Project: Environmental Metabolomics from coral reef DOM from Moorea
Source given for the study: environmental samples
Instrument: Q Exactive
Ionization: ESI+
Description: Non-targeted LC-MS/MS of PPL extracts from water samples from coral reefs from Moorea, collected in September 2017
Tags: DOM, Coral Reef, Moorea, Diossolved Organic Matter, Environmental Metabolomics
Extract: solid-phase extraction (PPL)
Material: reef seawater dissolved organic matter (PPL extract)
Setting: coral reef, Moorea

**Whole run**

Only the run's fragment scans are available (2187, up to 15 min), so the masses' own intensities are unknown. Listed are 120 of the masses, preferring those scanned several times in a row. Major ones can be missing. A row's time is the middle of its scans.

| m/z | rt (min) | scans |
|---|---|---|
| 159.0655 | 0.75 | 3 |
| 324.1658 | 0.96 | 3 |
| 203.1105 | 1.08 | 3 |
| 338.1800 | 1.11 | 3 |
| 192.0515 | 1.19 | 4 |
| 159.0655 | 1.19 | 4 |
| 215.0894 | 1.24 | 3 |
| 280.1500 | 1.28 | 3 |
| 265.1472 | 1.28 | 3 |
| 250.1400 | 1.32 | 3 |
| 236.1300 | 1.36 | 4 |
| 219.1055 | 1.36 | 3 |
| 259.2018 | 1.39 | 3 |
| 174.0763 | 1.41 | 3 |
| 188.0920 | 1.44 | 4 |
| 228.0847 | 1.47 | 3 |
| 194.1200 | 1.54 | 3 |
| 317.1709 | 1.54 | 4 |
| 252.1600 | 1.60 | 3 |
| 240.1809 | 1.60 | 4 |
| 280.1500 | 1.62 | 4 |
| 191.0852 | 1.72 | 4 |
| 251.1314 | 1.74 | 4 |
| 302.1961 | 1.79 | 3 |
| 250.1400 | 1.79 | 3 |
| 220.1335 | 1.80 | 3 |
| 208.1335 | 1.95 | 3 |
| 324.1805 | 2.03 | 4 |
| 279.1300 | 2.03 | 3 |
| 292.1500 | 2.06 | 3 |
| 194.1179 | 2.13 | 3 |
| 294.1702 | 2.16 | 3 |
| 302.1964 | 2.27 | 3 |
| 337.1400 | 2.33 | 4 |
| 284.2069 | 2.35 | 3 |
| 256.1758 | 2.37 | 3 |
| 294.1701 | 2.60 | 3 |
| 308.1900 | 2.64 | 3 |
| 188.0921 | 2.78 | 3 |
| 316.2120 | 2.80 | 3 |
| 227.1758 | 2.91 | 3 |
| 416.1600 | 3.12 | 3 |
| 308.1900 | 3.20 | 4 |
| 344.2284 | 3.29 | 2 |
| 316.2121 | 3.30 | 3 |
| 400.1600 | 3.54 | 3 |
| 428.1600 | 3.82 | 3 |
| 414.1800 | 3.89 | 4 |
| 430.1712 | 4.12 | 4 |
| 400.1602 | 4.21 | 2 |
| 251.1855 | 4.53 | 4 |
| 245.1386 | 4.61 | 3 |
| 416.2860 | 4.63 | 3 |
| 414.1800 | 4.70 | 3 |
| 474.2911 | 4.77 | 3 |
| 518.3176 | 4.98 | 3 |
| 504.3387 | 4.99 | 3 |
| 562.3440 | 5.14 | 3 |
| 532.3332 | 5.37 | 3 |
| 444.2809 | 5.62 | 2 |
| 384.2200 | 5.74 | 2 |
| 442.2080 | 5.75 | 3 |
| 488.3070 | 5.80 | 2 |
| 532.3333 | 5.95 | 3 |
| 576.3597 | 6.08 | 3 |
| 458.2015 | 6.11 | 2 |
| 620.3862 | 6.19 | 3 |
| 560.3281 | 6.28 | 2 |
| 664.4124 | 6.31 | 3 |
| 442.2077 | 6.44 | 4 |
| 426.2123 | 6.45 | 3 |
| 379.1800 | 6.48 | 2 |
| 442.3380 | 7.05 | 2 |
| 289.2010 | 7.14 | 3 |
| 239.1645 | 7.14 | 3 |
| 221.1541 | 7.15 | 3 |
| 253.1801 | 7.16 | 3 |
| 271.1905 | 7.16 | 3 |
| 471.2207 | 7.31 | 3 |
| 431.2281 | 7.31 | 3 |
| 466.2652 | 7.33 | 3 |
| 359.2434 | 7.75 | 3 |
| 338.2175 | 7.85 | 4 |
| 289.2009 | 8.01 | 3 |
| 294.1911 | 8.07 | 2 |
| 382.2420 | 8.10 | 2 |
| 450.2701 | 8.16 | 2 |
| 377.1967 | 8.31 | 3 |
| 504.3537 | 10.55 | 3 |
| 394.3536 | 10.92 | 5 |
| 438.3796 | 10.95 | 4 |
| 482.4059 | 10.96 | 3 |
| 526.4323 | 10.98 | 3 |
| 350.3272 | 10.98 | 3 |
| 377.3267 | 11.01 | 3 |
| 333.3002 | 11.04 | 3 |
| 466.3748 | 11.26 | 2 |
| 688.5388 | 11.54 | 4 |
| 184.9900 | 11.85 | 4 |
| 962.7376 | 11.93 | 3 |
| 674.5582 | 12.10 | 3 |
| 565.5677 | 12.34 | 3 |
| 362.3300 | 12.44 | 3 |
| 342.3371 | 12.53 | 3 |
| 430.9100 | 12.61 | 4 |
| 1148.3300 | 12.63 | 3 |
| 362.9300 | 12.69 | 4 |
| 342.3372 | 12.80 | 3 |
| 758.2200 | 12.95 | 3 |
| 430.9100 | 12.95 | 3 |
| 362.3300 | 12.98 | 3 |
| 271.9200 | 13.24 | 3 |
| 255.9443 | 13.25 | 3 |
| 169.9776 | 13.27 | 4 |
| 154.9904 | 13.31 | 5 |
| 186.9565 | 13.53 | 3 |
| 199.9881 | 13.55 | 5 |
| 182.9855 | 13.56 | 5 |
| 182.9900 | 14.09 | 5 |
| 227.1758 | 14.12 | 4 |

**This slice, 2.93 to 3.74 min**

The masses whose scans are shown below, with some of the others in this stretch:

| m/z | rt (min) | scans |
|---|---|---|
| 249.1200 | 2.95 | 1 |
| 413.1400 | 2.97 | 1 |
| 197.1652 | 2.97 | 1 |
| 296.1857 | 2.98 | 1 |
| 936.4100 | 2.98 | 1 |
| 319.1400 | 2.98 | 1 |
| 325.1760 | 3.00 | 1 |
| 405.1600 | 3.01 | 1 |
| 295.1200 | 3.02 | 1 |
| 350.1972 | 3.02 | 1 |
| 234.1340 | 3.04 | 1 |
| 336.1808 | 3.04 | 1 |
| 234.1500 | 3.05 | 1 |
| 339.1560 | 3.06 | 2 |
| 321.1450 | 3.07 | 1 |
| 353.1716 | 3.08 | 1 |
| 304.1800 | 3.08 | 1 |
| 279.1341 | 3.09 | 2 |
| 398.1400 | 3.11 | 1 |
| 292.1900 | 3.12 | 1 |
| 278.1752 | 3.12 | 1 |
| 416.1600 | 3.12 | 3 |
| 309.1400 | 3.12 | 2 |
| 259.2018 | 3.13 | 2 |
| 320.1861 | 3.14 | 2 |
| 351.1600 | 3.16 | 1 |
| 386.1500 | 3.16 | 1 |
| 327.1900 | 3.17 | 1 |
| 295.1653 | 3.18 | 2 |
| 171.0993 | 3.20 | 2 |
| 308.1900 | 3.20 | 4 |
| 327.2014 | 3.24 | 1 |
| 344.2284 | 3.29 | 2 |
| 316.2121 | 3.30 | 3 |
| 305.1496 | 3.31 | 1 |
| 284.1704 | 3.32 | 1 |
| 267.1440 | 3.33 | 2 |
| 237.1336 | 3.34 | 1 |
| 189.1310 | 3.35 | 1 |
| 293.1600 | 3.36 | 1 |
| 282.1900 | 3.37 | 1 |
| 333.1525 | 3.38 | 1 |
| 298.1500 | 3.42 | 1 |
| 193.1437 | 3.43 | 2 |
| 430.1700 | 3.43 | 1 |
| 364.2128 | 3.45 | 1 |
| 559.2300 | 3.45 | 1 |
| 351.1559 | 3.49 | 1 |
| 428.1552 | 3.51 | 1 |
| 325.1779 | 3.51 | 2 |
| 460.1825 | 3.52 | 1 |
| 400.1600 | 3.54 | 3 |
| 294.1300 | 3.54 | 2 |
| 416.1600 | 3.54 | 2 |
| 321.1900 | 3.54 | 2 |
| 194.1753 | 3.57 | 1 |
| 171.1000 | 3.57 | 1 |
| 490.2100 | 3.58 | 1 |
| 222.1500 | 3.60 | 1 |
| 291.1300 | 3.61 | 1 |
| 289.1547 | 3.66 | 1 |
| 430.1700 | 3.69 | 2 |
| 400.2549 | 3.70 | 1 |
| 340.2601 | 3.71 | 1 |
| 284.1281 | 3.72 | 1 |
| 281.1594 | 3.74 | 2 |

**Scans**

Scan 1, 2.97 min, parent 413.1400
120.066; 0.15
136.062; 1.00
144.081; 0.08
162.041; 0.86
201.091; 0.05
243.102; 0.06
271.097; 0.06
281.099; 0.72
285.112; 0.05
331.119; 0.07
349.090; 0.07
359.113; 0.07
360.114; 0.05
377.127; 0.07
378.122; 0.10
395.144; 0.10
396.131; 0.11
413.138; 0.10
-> Likely N6-Threonylcarbamoyladenosine, CC(O)C(NC(=O)Nc1ncnc2c1ncn2C1OC(CO)C(O)C1O)C(=O)O or a close isomer (C15H20N6O8, [M+H]+). (p = 0.88).
Annotated peaks:
- m/z 413.138 C15H21N6O8+ precursor
- m/z 349.090 C13H13N6O6+
- m/z 281.099 C10H13N6O4+
- m/z 162.041 C6H4N5O+
- m/z 144.081 C10H10N+
- m/z 136.062 C5H6N5+
- m/z 120.066 C4H10NO3+
Possible structures for C15H20N6O8 [M+H]+ (probability):
- N6-Threonylcarbamoyladenosine, CC(O)C(NC(=O)Nc1ncnc2c1ncn2C1OC(CO)C(O)C1O)C(=O)O, p=0.47
- CC(O)C(NC(=O)Nc1ncnc2nc[nH]c12)C(=O)OC1OC(CO)C(O)C1O, p=0.03
- not listed, p=0.50

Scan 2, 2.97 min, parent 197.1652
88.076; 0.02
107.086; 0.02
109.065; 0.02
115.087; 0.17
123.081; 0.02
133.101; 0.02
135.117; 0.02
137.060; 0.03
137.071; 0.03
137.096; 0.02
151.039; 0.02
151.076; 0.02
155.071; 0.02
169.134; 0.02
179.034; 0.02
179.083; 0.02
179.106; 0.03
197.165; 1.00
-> Ion formula probably C11H21N2O+. (p = 0.79).
Annotated peaks:
- m/z 197.165 C11H21N2O+ precursor
- m/z 169.134 C9H17N2O+ loss of C2H4
- m/z 137.096 C9H13O+ loss of C2H8N2
- m/z 135.117 C10H15+ loss of CH6N2O
- m/z 133.101 C10H13+
- m/z 123.081 C8H11O+ loss of C3H10N2
- m/z 115.087 C5H11N2O+ loss of C6H10
- m/z 109.065 C7H9O+ loss of C4H12N2
- m/z 107.086 C8H11+ loss of C3H10N2O
- m/z 88.076 C4H10NO+

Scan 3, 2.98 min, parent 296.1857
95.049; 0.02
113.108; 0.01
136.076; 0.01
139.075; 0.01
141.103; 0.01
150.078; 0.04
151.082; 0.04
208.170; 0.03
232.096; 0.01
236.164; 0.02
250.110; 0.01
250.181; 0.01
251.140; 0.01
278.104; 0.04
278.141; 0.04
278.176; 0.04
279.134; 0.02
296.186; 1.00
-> Ion formula probably C16H26NO4+. This scan alone may not settle the call.

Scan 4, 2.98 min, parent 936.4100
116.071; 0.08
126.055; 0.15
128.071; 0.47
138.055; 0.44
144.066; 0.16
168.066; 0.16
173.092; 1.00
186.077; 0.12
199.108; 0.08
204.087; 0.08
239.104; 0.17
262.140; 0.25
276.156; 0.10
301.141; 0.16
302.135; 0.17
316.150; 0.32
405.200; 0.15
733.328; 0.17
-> Precursor loses C8H13NO5 to 733.328. By mass alone: 173.092 C7H13N2O3+, 168.066 C8H10NO3+, 144.066 C6H10NO3+, 138.055 C7H8NO2+, 128.071 C6H10NO2+, 126.055 C6H8NO2+, 116.071 C5H10NO2+.

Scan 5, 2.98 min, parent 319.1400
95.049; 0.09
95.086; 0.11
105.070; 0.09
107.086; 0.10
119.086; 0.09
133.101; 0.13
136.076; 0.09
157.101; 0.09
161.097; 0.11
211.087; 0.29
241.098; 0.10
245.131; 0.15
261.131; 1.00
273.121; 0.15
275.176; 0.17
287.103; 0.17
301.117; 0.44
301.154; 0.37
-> By mass alone: 157.101 C12H13+, 136.076 C8H10NO+, 133.101 C10H13+, 119.086 C9H11+, 107.086 C8H11+, 105.070 C8H9+, 95.086 C7H11+, 95.049 C6H7O+.

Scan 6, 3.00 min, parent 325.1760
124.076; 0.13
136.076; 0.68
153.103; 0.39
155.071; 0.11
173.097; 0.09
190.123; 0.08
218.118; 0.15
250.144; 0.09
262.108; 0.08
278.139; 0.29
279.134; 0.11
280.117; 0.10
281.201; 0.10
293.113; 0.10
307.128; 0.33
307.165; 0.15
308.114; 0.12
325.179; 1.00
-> Precursor loses H2O to 307.165, C2H7N to 280.117, C2H6O to 279.134, C2H5NO2 to 250.144. By mass alone: 155.071 C8H11O3+, 153.103 C8H13N2O+, 136.076 C8H10NO+, 124.076 C7H10NO+.

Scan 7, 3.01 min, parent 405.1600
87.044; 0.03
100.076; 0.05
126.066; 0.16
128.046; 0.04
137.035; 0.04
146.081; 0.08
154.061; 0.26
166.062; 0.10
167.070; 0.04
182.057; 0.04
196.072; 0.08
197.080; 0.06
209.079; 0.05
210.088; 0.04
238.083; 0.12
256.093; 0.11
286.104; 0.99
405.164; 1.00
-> By mass alone: 154.061 C6H8N3O2+, 146.081 C6H12NO3+, 126.066 C5H8N3O+, 100.076 C5H10NO+.

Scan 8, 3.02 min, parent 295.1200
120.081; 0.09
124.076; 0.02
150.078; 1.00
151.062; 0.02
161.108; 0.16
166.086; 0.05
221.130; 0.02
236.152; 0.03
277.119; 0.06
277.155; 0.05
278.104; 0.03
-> By mass alone: 161.108 C10H13N2+, 150.078 C6H8N5+, 120.081 C8H10N+.

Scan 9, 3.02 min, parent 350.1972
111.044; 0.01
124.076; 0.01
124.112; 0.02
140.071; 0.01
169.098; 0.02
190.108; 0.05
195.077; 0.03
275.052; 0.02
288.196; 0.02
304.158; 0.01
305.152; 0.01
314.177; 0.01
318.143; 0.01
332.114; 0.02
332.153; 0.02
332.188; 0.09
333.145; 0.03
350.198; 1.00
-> Ion formula probably C19H28NO5+. This scan alone may not settle the call.

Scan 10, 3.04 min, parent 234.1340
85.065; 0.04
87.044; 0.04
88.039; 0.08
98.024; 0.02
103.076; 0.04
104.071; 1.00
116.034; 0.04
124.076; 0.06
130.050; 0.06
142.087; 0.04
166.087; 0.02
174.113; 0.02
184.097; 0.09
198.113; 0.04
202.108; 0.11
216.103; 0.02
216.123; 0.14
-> Tentatively Methyl pantothenate, COC(=O)CCNC(=O)C(O)C(C)(C)CO (C10H19NO5, [M+H]+). (p = 0.64).
Annotated peaks:
- m/z 216.123 C10H18NO4+ loss of H2O
- m/z 202.108 C9H16NO4+ loss of CH4O
- m/z 198.113 C10H16NO3+ loss of 2 H2O
- m/z 184.097 C9H14NO3+
- m/z 142.087 C7H12NO2+ loss of C3H8O3
- m/z 130.050 C5H8NO3+
- m/z 124.076 C7H10NO+
- m/z 104.071 C4H10NO2+
- m/z 88.039 C3H6NO2+
- m/z 87.044 C4H7O2+
Possible structures for C10H19NO5 [M+H]+ (probability):
- Methyl pantothenate, COC(=O)CCNC(=O)C(O)C(C)(C)CO, p=0.64
- not listed, p=0.36

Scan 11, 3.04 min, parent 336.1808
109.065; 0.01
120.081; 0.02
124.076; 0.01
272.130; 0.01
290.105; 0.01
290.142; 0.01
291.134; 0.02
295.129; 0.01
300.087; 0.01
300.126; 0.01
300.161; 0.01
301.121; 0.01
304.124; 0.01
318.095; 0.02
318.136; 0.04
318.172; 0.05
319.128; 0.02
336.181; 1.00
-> Composition C18H26NO5+; not identified further. This scan alone may not settle the call.

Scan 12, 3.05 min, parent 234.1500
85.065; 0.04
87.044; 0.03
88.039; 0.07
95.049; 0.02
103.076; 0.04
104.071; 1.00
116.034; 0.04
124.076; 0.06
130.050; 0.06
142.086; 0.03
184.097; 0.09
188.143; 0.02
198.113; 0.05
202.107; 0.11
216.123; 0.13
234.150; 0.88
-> Ion formula probably C14H20NO2+. (p = 0.88).
Annotated peaks:
- m/z 234.150 C14H20NO2+ precursor
- m/z 124.076 C7H10NO+
- m/z 104.071 C4H10NO2+
- m/z 103.076 C5H11O2+
- m/z 88.039 C3H6NO2+
- m/z 85.065 C5H9O+

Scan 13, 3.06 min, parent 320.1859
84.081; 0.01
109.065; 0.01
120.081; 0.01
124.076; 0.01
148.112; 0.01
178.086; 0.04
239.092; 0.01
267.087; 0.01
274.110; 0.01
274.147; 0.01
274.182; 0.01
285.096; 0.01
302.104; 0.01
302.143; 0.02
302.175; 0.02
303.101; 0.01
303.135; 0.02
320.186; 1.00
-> Likely formula C18H25NO4 ([M+H]+, ion C18H26NO4+). This scan alone may not settle the call. (p = 0.77).
Annotated peaks:
- m/z 320.186 C18H26NO4+ precursor
- m/z 302.175 C18H24NO3+ loss of H2O
- m/z 274.182 C17H24NO2+ loss of CH2O2
- m/z 178.086 C10H12NO2+
- m/z 148.112 C10H14N+
- m/z 124.076 C7H10NO+
- m/z 120.081 C8H10N+
- m/z 109.065 C7H9O+
- m/z 84.081 C5H10N+

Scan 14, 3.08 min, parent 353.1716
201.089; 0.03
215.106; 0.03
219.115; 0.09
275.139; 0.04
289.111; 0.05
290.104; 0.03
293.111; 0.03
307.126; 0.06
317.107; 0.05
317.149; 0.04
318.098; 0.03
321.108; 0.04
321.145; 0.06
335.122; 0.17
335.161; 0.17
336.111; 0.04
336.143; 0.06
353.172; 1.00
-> Precursor loses H2O to 335.161, CH4O to 321.145.

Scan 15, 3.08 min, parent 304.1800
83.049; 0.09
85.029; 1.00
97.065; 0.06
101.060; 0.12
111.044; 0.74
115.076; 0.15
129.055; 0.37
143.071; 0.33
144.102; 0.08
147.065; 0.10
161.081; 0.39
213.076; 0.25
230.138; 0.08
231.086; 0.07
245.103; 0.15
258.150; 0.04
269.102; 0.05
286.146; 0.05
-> By mass alone: 144.102 C7H14NO2+, 115.076 C6H11O2+, 111.044 C6H7O2+, 101.060 C5H9O2+, 97.065 C6H9O+, 85.029 C4H5O2+, 83.049 C5H7O+.

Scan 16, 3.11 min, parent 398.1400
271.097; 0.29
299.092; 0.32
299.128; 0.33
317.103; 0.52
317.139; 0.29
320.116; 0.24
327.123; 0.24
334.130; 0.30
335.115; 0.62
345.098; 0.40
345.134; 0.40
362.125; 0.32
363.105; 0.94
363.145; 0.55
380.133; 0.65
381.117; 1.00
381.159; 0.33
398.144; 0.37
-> Unknown.

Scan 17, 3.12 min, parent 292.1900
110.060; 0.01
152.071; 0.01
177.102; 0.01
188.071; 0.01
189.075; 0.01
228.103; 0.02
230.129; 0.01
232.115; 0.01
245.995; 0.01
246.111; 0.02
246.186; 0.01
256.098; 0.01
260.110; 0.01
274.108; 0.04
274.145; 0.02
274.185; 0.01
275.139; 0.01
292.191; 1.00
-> Ion formula probably C17H26NO3+.

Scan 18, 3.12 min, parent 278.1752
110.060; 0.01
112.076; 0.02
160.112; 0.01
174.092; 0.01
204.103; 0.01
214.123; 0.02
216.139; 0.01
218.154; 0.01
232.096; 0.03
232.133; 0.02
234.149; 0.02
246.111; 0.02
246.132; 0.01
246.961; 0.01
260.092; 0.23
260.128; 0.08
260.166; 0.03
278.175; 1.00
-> Ion formula probably C16H24NO3+. This scan alone may not settle the call.

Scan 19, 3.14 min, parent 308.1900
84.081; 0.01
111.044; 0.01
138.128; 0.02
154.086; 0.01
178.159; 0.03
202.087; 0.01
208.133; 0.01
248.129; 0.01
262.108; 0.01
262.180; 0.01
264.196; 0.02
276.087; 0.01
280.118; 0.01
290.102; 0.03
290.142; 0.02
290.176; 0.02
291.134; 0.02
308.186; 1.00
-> By mass alone: 138.128 C9H16N+, 84.081 C5H10N+.

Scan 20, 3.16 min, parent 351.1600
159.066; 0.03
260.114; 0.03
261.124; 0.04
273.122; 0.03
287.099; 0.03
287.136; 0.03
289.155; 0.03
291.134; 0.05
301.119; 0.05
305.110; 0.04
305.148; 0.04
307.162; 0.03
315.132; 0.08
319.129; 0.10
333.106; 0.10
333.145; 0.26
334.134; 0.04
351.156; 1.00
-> Probably not a sample metabolite as such: calcium adduct ion, CaC16H27N2O4+. (p = 0.59)

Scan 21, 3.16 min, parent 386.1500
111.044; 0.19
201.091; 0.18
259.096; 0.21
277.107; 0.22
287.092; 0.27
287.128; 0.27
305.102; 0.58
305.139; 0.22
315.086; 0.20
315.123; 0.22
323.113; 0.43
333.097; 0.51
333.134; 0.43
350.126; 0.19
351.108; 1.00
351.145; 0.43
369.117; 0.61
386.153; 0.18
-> Probably not a sample metabolite as such: calcium adduct ion, CaC16H28NO7+. (p = 0.64)

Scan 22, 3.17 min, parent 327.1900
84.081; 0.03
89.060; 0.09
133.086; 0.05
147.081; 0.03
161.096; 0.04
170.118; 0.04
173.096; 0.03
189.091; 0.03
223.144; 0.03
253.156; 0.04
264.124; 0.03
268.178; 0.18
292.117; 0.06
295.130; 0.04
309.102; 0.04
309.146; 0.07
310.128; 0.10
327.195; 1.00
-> By mass alone: 170.118 C9H16NO2+, 133.086 C6H13O3+, 89.060 C4H9O2+, 84.081 C5H10N+.

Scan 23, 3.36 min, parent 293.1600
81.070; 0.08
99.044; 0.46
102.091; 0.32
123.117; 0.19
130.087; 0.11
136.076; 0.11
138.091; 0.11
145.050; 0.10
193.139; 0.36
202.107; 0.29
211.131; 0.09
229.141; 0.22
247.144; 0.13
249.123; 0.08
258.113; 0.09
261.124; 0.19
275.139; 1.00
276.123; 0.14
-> By mass alone: 145.050 C6H9O4+, 138.091 C8H12NO+, 136.076 C8H10NO+, 130.087 C6H12NO2+, 123.117 C9H15+, 102.091 C5H12NO+, 99.044 C5H7O2+, 81.070 C6H9+.

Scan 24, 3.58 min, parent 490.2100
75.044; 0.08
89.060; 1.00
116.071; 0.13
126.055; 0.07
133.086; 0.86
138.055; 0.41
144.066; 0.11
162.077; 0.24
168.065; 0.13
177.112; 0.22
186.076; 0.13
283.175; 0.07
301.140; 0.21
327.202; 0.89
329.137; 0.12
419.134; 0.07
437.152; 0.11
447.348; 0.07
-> By mass alone: 168.065 C8H10NO3+, 162.077 C6H12NO4+, 144.066 C6H10NO3+, 138.055 C7H8NO2+, 133.086 C6H13O3+, 126.055 C6H8NO2+, 116.071 C5H10NO2+, 89.060 C4H9O2+, 75.044 C3H7O2+.

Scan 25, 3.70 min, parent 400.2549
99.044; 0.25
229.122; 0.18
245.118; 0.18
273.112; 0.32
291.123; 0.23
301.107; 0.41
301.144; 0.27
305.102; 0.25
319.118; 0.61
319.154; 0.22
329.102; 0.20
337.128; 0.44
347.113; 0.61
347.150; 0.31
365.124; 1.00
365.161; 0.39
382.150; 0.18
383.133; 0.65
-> Likely formula C17H34O9 ([M+NH4]+, ion C17H38NO9+). Some main peaks are unassigned, so the spectrum may be mixed.

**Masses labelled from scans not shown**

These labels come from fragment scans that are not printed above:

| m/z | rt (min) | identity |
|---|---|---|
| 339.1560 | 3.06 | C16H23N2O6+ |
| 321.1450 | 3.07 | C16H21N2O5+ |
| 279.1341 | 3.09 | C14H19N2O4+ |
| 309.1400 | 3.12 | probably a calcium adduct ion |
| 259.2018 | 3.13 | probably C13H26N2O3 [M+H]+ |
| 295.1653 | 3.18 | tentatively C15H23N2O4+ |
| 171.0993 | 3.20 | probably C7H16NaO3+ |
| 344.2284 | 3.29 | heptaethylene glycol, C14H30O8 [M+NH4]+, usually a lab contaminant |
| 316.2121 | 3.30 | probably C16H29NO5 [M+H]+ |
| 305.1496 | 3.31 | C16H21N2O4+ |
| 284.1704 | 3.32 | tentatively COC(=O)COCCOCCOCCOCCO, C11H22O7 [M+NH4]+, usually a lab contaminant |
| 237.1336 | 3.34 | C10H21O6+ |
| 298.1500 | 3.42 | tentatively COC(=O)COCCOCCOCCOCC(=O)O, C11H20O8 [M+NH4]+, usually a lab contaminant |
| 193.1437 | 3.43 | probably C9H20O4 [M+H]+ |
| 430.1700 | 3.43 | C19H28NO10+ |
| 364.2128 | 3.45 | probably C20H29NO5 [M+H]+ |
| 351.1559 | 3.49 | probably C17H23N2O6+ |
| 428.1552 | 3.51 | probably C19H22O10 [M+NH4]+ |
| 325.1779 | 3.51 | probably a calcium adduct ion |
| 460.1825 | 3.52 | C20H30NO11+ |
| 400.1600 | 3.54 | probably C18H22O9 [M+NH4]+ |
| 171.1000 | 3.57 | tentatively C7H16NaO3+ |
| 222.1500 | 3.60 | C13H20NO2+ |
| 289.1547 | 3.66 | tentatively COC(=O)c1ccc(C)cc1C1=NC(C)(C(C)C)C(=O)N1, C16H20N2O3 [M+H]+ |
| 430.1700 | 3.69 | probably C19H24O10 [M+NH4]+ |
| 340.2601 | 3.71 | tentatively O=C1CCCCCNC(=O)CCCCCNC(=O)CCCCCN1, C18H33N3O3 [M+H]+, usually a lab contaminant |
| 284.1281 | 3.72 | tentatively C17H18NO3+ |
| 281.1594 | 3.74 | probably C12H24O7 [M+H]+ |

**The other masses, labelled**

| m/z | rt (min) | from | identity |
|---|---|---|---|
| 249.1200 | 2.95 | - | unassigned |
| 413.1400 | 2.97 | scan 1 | likely N6-Threonylcarbamoyladenosine or an isomer, C15H20N6O8 [M+H]+ |
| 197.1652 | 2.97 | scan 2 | tentatively C11H21N2O+ |
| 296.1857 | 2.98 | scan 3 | tentatively C16H26NO4+ |
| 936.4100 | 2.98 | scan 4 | unassigned |
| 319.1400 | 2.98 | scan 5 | unassigned |
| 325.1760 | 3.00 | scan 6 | unassigned |
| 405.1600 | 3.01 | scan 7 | unassigned |
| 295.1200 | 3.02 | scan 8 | unassigned |
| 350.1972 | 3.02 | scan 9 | tentatively C19H28NO5+ |
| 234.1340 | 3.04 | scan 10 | tentatively Methyl pantothenate, C10H19NO5 [M+H]+ |
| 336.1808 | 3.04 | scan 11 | probably C18H26NO5+ |
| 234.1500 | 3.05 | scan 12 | tentatively C14H20NO2+ |
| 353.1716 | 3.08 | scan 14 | unassigned |
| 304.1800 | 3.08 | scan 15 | unassigned |
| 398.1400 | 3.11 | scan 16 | unassigned |
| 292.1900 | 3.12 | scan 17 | tentatively C17H26NO3+ |
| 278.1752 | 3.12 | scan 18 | tentatively C16H24NO3+ |
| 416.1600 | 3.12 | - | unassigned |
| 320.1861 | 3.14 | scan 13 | probably C18H25NO4 [M+H]+ |
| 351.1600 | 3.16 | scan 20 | probably a calcium adduct ion |
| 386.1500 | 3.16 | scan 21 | probably a calcium adduct ion |
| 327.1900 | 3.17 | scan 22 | unassigned |
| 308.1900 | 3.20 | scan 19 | unassigned |
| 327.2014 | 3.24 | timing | probably [M+H]+ of the molecule that gives 344.2284 (heptaethylene glycol), usually a lab contaminant |
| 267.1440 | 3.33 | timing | probably [M+H]+ of the molecule that gives 284.1704 (tentatively COC(=O)COCCOCCOCCOCCO), usually a lab contaminant |
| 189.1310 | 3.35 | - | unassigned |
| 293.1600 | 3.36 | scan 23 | unassigned |
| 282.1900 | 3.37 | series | likely an ethoxylated polymer, one of a series with steps of C2H4O |
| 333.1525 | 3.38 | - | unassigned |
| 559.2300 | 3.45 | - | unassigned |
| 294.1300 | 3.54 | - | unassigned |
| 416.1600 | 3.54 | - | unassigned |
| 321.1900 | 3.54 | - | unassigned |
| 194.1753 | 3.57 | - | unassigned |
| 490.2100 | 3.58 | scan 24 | unassigned |
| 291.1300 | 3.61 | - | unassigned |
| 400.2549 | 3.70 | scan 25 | probably C17H34O9 [M+NH4]+ (the spectrum may be mixed), in a PEG-type series, so probably a contaminant |

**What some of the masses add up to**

- At 3.29 min, 2 masses probably come from one molecule, heptaethylene glycol (C14H30O8), usually a lab contaminant: 344.2284 [M+NH4]+ and 327.2014 [M+H]+.
- At 3.32 min, 2 masses probably come from one molecule, tentatively COC(=O)COCCOCCOCCOCCO (C11H22O7), usually a lab contaminant: 284.1704 [M+NH4]+ and 267.1440 [M+H]+.